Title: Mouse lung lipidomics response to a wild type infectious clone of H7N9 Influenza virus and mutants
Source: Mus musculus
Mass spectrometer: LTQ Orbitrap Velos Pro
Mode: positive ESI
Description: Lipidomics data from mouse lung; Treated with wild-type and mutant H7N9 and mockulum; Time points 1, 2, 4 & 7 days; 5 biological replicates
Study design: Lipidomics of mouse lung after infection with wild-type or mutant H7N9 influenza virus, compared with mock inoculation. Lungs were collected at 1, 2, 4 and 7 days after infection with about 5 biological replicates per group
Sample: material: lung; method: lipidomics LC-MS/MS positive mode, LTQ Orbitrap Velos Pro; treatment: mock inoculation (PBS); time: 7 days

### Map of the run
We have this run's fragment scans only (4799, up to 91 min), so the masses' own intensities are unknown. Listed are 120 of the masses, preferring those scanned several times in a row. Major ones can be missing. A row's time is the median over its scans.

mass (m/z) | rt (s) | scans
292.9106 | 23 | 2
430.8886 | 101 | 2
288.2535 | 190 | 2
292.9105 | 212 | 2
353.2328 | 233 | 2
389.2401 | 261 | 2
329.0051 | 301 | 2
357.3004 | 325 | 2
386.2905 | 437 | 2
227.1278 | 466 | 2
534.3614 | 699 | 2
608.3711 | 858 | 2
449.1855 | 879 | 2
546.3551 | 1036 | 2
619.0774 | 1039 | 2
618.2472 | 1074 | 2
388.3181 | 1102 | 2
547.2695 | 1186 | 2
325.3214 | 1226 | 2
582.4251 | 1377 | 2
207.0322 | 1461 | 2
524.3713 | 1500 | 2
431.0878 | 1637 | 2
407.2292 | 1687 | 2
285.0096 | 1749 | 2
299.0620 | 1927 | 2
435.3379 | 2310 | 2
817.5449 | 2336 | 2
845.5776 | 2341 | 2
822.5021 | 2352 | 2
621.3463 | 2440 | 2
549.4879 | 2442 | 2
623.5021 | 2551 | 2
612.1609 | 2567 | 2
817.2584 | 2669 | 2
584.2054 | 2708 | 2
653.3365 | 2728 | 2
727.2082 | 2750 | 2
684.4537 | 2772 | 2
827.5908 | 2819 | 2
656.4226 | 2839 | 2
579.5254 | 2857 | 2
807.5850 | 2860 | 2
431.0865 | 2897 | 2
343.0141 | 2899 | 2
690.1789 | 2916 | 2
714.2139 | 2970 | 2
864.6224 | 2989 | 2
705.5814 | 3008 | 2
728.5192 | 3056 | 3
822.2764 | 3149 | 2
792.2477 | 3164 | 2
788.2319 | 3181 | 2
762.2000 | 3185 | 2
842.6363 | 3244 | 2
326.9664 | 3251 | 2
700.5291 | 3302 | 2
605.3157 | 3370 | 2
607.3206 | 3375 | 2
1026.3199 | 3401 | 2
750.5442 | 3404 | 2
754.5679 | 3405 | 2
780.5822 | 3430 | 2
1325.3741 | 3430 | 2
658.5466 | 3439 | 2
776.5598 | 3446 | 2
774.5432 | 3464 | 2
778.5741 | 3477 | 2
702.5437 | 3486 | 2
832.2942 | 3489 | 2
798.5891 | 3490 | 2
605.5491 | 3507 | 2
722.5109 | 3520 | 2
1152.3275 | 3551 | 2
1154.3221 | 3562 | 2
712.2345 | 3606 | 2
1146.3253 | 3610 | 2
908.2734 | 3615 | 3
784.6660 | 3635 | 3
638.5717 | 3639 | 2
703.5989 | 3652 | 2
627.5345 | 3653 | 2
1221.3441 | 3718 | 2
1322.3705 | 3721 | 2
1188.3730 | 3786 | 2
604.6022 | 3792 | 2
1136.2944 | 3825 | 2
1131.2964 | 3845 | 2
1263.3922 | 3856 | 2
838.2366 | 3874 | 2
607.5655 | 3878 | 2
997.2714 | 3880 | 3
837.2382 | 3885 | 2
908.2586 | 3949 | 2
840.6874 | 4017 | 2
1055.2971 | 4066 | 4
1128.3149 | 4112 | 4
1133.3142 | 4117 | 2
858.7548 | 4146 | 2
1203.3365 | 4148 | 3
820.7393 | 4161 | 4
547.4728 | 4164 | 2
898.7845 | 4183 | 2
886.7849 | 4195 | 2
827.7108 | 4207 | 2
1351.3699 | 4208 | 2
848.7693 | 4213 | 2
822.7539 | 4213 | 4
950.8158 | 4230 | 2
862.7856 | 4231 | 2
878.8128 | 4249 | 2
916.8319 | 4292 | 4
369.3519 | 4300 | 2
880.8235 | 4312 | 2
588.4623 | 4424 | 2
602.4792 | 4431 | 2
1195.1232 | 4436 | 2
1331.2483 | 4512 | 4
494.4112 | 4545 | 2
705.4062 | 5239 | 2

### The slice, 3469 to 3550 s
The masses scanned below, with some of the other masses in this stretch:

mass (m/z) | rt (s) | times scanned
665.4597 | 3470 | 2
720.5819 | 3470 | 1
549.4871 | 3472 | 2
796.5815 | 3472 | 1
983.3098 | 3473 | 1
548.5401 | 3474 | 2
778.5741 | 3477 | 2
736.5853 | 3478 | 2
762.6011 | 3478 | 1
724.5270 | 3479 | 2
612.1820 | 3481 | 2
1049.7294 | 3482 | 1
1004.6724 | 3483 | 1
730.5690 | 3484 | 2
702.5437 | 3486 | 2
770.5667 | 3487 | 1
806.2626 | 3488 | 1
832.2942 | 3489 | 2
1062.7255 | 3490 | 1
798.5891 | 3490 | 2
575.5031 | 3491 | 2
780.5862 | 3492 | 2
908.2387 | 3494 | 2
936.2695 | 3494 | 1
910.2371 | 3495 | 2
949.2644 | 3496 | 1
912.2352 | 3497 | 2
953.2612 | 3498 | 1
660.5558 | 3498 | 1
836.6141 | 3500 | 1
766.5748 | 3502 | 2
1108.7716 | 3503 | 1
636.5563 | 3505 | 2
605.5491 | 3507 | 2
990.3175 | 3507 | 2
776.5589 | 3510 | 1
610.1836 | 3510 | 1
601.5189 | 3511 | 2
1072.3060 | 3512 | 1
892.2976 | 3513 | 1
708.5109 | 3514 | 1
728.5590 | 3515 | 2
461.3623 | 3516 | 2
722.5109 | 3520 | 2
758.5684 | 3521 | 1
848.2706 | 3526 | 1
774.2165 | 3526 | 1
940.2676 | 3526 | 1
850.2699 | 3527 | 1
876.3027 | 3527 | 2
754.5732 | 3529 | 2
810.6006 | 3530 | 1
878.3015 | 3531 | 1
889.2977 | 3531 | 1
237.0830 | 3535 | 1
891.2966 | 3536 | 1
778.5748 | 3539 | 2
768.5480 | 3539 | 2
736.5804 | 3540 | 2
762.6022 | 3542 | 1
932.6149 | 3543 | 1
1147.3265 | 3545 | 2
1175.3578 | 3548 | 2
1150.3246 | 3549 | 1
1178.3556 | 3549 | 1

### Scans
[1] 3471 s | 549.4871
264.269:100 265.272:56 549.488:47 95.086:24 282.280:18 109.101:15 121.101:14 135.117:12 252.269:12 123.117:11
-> Tentative composition C35H65O4+. The call may need more than this one scan. Much of the strong signal is not assigned to this ion.

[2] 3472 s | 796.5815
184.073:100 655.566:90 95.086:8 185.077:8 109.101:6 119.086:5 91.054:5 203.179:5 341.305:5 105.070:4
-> Composition C45H83NO8P+; not identified further.
Peaks: 91.054 C7H7+ | 95.086 C7H11+ | 105.070 C8H9+ | 109.101 C8H13+ | 119.086 C9H11+ | 184.073 C5H15NO4P+ | 203.179 C15H23+ | 341.305 C21H41O3+ | 655.566 C43H75O4+

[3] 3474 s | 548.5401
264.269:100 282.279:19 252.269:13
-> ceramide; Cer 18:1;O2/18:0; C36H71NO3; [M+H-H2O]+.
Peaks: 252.269 C17H34N+ | 264.269 C18H34N+ | 282.279 C18H36NO+

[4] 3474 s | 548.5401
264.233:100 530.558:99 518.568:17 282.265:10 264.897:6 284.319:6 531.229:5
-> Composition C36H70NO2+; not identified further. A better scan would help confirm this. Much of the strong signal is not assigned to this ion.

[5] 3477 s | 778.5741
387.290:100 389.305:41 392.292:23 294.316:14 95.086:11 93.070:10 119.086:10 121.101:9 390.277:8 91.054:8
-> Composition C45H81NO7P+; not identified further.
Peaks: 91.054 C7H7+ | 93.070 C7H9+ | 95.086 C7H11+ | 119.086 C9H11+ | 121.101 C9H13+ | 294.316 C20H40N+ | 387.290 C25H39O3+ | 389.305 C25H41O3+ | 390.277 C20H41NO4P+ | 392.292 C20H43NO4P+

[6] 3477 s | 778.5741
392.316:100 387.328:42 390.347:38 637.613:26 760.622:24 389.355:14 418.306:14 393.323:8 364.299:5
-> Composition C45H81NO7P+; not identified further. Class: Glycerophospholipids. A better scan would help confirm this.
Peaks: 387.328 C26H43O2+ | 392.316 C24H42NO3+

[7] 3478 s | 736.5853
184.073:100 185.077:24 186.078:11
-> Tentatively the lipid PC O-32:0;O (C40H82NO8P, [M+H]+).
Peaks: 184.073 C5H15NO4P+

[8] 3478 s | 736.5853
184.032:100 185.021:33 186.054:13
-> Tentative composition C40H83NO8P+.
Peaks: 185.021 C4H10O6P+ | 186.054 C4H13NO5P+

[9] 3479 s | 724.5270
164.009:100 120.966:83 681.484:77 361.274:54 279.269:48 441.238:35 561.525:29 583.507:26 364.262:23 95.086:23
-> Composition C39H76NNaO7P+; not identified further.
Peaks: 95.086 C7H11+ | 164.009 C2H8NNaO4P+ | 279.269 C19H35O+ | 361.274 C23H37O3+ | 441.238 C21H39NaO6P+ | 583.507 C37H68NaO3+ | 681.484 C37H71NaO7P+ (C2H5N lost)

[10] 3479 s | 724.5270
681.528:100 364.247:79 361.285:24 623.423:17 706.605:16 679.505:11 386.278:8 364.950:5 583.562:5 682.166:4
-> Composition C39H76NNaO7P+; not identified further. A better scan would help confirm this.

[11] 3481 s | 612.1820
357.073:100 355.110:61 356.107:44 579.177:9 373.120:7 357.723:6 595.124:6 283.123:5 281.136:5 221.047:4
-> Tentative formulas, best first: C29H30N3O12+, score 0.10. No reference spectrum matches.

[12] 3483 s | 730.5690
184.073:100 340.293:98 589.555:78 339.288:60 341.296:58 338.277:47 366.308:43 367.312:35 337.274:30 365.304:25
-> Formula: undetermined. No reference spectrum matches.

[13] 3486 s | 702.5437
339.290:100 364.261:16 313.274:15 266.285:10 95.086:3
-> Likely formula C39H76NO7P ([M+H]+, ion C39H77NO7P+).
Peaks: 266.285 C18H36N+ | 313.274 C19H37O3+ | 339.290 C21H39O3+ | 364.261 C18H39NO4P+

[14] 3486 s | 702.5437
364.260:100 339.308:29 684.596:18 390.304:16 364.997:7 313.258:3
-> Tentative composition C39H77NO7P+.

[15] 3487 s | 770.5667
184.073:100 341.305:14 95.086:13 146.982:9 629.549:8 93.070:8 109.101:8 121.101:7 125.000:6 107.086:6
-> Tentative composition C43H81NO8P+. A better scan would help confirm this.
Peaks: 93.070 C7H9+ | 95.086 C7H11+ | 107.086 C8H11+ | 109.101 C8H13+ | 121.101 C9H13+ | 125.000 C2H6O4P+ | 184.073 C5H15NO4P+ | 341.305 C21H41O3+ | 629.549 C41H73O4+

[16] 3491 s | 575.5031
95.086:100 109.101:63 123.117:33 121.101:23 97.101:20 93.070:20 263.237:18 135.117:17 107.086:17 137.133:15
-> Composition C37H67O4+; not identified further.
Peaks: 93.070 C7H9+ | 95.086 C7H11+ | 97.101 C7H13+ | 107.086 C8H11+ | 109.101 C8H13+ | 121.101 C9H13+ | 123.117 C9H15+ | 135.117 C10H15+ | 137.133 C10H17+ | 263.237 C18H31O+

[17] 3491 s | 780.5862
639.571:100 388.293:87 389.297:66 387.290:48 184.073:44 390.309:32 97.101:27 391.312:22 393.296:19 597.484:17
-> Small ions: 97.101 C7H13+. Formula: undetermined. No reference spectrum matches.

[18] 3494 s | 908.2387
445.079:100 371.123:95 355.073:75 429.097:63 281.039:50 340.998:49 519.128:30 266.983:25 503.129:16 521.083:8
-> Reads as siloxane background ion. A better scan would help confirm this.

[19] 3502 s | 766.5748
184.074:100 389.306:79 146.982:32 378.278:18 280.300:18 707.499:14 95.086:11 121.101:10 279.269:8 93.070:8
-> Composition C44H81NO7P+; not identified further. Class: Glycerophospholipids.
Peaks: 93.070 C7H9+ | 95.086 C7H11+ | 121.101 C9H13+ | 184.074 C5H15NO4P+ | 279.269 C19H35O+ | 280.300 C19H38N+ | 378.278 C19H41NO4P+ | 389.306 C25H41O3+ | 707.499 C41H72O7P+ (C3H9N lost)

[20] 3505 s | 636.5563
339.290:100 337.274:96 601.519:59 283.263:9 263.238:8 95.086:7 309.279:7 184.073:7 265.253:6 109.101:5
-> The fragments point to diacylglycerol: DG 18:1_18:2, C39H70O5, [M+NH4]+. Double-bond positions are not determined.
Peaks: 95.086 C7H11+ | 109.101 C8H13+ | 263.238 C18H31O+ | 265.253 C18H33O+ | 283.263 C18H35O2+ | 309.279 C20H37O2+ | 337.274 C21H37O3+ | 339.290 C21H39O3+ | 601.519 C39H69O4+ (H2O + NH3 lost)

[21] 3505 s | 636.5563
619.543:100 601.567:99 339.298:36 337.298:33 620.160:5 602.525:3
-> Composition C39H74NO5+; not identified further. A better scan would help confirm this. Much of the strong signal is not assigned to this ion.

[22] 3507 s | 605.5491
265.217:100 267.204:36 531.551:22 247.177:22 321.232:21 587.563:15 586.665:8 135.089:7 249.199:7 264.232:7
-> Likely formula C39H74O5 ([M+H-H2O]+, ion C39H73O4+). A better scan would help confirm this.
Peaks: 265.217 C17H29O2+ | 531.551 C37H71O+ (C2H2O3 lost)

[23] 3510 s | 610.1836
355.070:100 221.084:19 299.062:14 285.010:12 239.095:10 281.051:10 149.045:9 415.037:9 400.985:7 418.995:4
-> Reads as siloxane background ion.

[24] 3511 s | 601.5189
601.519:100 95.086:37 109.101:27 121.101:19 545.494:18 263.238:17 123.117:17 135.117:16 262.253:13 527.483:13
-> Likely formula C39H70O5 ([M+H-H2O]+, ion C39H69O4+).
Peaks: 95.086 C7H11+ | 109.101 C8H13+ | 121.101 C9H13+ | 123.117 C9H15+ | 135.117 C10H15+ | 263.238 C18H31O+ | 527.483 C36H63O2+ (C3H6O2 lost) | 545.494 C36H65O3+ (C3H4O lost) | 601.519 C39H69O4+ precursor

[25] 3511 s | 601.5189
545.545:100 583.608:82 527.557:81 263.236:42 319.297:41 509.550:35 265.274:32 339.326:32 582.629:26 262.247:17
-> Tentative composition C39H69O4+. Much of the strong signal is not assigned to this ion.

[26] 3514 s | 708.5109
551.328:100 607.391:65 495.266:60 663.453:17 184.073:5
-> Precursor loses C2H7N to 663.453. Tentative formulas, best first: C44H71NO4P+, score 0.10. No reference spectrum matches.

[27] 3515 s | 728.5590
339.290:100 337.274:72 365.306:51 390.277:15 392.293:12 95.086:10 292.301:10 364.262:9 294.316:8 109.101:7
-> Likely formula C41H78NO7P ([M+H]+, ion C41H79NO7P+).
Peaks: 95.086 C7H11+ | 109.101 C8H13+ | 292.301 C20H38N+ | 294.316 C20H40N+ | 337.274 C21H37O3+ | 339.290 C21H39O3+ | 364.262 C18H39NO4P+ | 365.306 C23H41O3+ | 390.277 C20H41NO4P+ | 392.293 C20H43NO4P+

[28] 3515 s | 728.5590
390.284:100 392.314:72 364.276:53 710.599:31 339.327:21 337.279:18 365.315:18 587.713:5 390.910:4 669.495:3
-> Composition C41H79NO7P+; not identified further. A better scan would help confirm this.

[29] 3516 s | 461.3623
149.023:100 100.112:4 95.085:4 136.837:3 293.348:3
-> Likely formula C29H48O4 ([M+H]+, ion C29H49O4+).
Chance of each structure for C29H48O4 [M+H]+: 0.16 1-O-decyl 2-O-undecyl benzene-1,2-dicarboxylate, CCCCCCCCCCCOC(=O)c1ccccc1C(=O)OCCCCCCCCCC | 0.10 2-henicosoxycarbonylbenzoic acid, CCCCCCCCCCCCCCCCCCCCCOC(=O)c1ccccc1C(=O)O | 0.03 2-O-heptan-2-yl 1-O-tetradecyl benzene-1,2-dicarboxylate, CCCCCCCCCCCCCCOC(=O)c1ccccc1C(=O)OC(C)CCCCC | 0.71 something else
Peaks: 95.085 C7H11+ | 149.023 C8H5O3+

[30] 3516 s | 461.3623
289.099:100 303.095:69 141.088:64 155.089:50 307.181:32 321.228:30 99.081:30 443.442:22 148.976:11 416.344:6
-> Composition C29H49O4+; not identified further. A better scan would help confirm this. Much of the strong signal is not assigned to this ion.

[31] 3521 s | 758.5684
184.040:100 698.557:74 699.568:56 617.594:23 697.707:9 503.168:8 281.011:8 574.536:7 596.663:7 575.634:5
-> Tentatively the lipid PC 34:2 (C42H80NO8P, [M+H]+). A better scan would help confirm this.
Peaks: 184.040 C11H6NO2+ | 574.536 C41H68N+ | 699.568 C41H80O6P+ (CHNO2 lost)

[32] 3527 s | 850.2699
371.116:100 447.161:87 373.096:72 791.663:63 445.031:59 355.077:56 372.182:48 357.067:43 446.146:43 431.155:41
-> Reads as siloxane background ion. A better scan would help confirm this.

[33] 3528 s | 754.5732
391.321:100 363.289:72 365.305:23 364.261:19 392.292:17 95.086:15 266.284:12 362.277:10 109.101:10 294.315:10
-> Lipid PE O-38:4 (C43H80NO7P, [M+H]+); chains and positions are not fixed.
Peaks: 95.086 C7H11+ | 109.101 C8H13+ | 266.284 C18H36N+ | 294.315 C20H40N+ | 363.289 C23H39O3+ | 364.261 C18H39NO4P+ | 365.305 C23H41O3+ | 391.321 C25H43O3+ | 392.292 C20H43NO4P+

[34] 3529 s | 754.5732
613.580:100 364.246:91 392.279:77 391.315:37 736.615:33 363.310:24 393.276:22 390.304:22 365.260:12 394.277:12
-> Tentative composition C43H81NO7P+.
Peaks: 392.279 C23H38NO4+ | 393.276 C20H42O5P+

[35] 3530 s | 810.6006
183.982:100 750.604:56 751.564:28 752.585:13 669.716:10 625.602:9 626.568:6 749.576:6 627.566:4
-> Tentative composition C46H85NO8P+. Much of the strong signal is not assigned to this ion.

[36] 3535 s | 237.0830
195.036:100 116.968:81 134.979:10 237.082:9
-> Reads as inorganic or metal-containing ion.

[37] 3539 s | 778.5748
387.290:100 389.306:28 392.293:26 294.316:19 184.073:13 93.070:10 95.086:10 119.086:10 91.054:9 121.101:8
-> Composition C45H81NO7P+; not identified further. Class: Glycerophospholipids.
Peaks: 91.054 C7H7+ | 93.070 C7H9+ | 95.086 C7H11+ | 119.086 C9H11+ | 121.101 C9H13+ | 184.073 C5H15NO4P+ | 294.316 C20H40N+ | 387.290 C25H39O3+ | 389.306 C25H41O3+ | 392.293 C20H43NO4P+

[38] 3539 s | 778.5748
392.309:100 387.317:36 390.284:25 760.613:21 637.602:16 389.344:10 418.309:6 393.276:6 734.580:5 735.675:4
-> Tentatively the lipid PE 40:4 (C45H82NO8P, [M+H-H2O]+).
Peaks: 393.276 C20H42O5P+ | 418.309 C22H45NO4P+

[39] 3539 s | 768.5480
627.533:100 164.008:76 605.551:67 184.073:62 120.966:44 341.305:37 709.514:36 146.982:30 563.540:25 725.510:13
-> Formula: undetermined. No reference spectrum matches.

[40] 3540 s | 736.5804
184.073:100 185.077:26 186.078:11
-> Tentatively the lipid PC O-32:0;O (C40H82NO8P, [M+H]+).
Peaks: 184.073 C5H15NO4P+

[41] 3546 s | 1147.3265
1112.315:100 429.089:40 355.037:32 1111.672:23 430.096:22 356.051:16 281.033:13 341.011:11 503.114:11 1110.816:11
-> Tentative composition C54H60NaO26+.
Peaks: 341.011 C11H10NaO11+ | 356.051 C16H13NaO8+• | 503.114 C31H19O7+

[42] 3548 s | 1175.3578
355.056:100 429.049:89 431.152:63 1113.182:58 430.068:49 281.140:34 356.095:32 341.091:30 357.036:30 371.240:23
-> Tentative composition C56H64NaO26+.
Peaks: 281.140 C15H21O5+ | 357.036 C19H10NaO6+ | 371.240 C18H36NaO6+ | 429.049 C11H18NaO16+ | 431.152 C17H28NaO11+

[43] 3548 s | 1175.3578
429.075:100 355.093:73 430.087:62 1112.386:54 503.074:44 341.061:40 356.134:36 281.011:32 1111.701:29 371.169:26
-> Tentative composition C56H64NaO26+.
Peaks: 281.011 C6H10NaO11+ | 355.093 C21H16NaO4+ | 371.169 C16H28NaO8+ | 430.087 C19H19NaO10+•

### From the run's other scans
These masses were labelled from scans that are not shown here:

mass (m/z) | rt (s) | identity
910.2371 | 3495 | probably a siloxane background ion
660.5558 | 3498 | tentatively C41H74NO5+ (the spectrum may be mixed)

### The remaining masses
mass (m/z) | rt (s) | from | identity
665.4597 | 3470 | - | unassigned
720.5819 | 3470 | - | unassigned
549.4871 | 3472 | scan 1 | tentatively C35H65O4+ (the spectrum may be mixed)
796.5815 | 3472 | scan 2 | C45H83NO8P+
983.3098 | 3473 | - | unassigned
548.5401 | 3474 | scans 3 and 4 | Cer 18:1;O2/18:0, C36H71NO3 [M+H-H2O]+
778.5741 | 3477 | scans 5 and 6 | C45H81NO7P+
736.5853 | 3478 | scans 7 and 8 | tentatively PC O-32:0;O, C40H82NO8P [M+H]+
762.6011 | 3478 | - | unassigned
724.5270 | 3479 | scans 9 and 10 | C39H76NNaO7P+
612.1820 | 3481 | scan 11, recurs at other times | unassigned (perhaps background, or a peak's tail)
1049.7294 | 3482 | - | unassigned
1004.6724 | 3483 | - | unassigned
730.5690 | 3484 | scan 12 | unassigned
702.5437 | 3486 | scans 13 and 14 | probably C39H76NO7P [M+H]+
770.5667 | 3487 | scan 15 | tentatively C43H81NO8P+
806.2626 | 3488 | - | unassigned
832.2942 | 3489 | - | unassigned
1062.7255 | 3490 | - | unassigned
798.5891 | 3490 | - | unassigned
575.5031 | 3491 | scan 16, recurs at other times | C37H67O4+ (perhaps background, or a peak's tail)
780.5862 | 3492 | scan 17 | unassigned
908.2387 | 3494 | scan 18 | probably a siloxane background ion
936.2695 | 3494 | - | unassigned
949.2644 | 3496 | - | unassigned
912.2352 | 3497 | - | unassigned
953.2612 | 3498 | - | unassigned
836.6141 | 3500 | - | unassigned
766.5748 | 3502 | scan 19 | C44H81NO7P+
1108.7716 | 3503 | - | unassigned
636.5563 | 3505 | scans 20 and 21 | DG 18:1_18:2, C39H70O5 [M+NH4]+
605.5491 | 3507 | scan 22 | probably C39H74O5 [M+H-H2O]+
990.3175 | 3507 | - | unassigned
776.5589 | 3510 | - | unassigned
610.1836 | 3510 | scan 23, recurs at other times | probably a siloxane background ion (perhaps background, or a peak's tail)
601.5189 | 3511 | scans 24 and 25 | probably C39H70O5 [M+H-H2O]+
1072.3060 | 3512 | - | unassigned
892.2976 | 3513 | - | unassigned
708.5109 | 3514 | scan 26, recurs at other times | unassigned (perhaps background, or a peak's tail)
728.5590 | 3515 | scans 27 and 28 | probably C41H78NO7P [M+H]+
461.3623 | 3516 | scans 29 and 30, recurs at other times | probably C29H48O4 [M+H]+ (perhaps background, or a peak's tail)
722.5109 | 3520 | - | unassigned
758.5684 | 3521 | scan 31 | tentatively PC 34:2, C42H80NO8P [M+H]+
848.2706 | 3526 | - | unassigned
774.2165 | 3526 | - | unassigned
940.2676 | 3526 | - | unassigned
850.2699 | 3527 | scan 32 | probably a siloxane background ion
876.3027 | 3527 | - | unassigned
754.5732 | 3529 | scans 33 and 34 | PE O-38:4, C43H80NO7P [M+H]+
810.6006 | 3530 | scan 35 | tentatively C46H85NO8P+ (the spectrum may be mixed)
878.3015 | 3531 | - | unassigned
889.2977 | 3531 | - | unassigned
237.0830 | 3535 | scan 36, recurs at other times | probably an inorganic or metal-containing ion (perhaps background, or a peak's tail)
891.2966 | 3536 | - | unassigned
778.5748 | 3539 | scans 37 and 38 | tentatively PE 40:4, C45H82NO8P [M+H-H2O]+
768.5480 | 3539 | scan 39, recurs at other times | unassigned (perhaps background, or a peak's tail)
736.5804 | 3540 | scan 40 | tentatively PC O-32:0;O, C40H82NO8P [M+H]+
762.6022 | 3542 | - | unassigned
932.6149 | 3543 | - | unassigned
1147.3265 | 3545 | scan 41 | tentatively C54H60NaO26+
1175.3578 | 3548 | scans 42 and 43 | tentatively C56H64NaO26+
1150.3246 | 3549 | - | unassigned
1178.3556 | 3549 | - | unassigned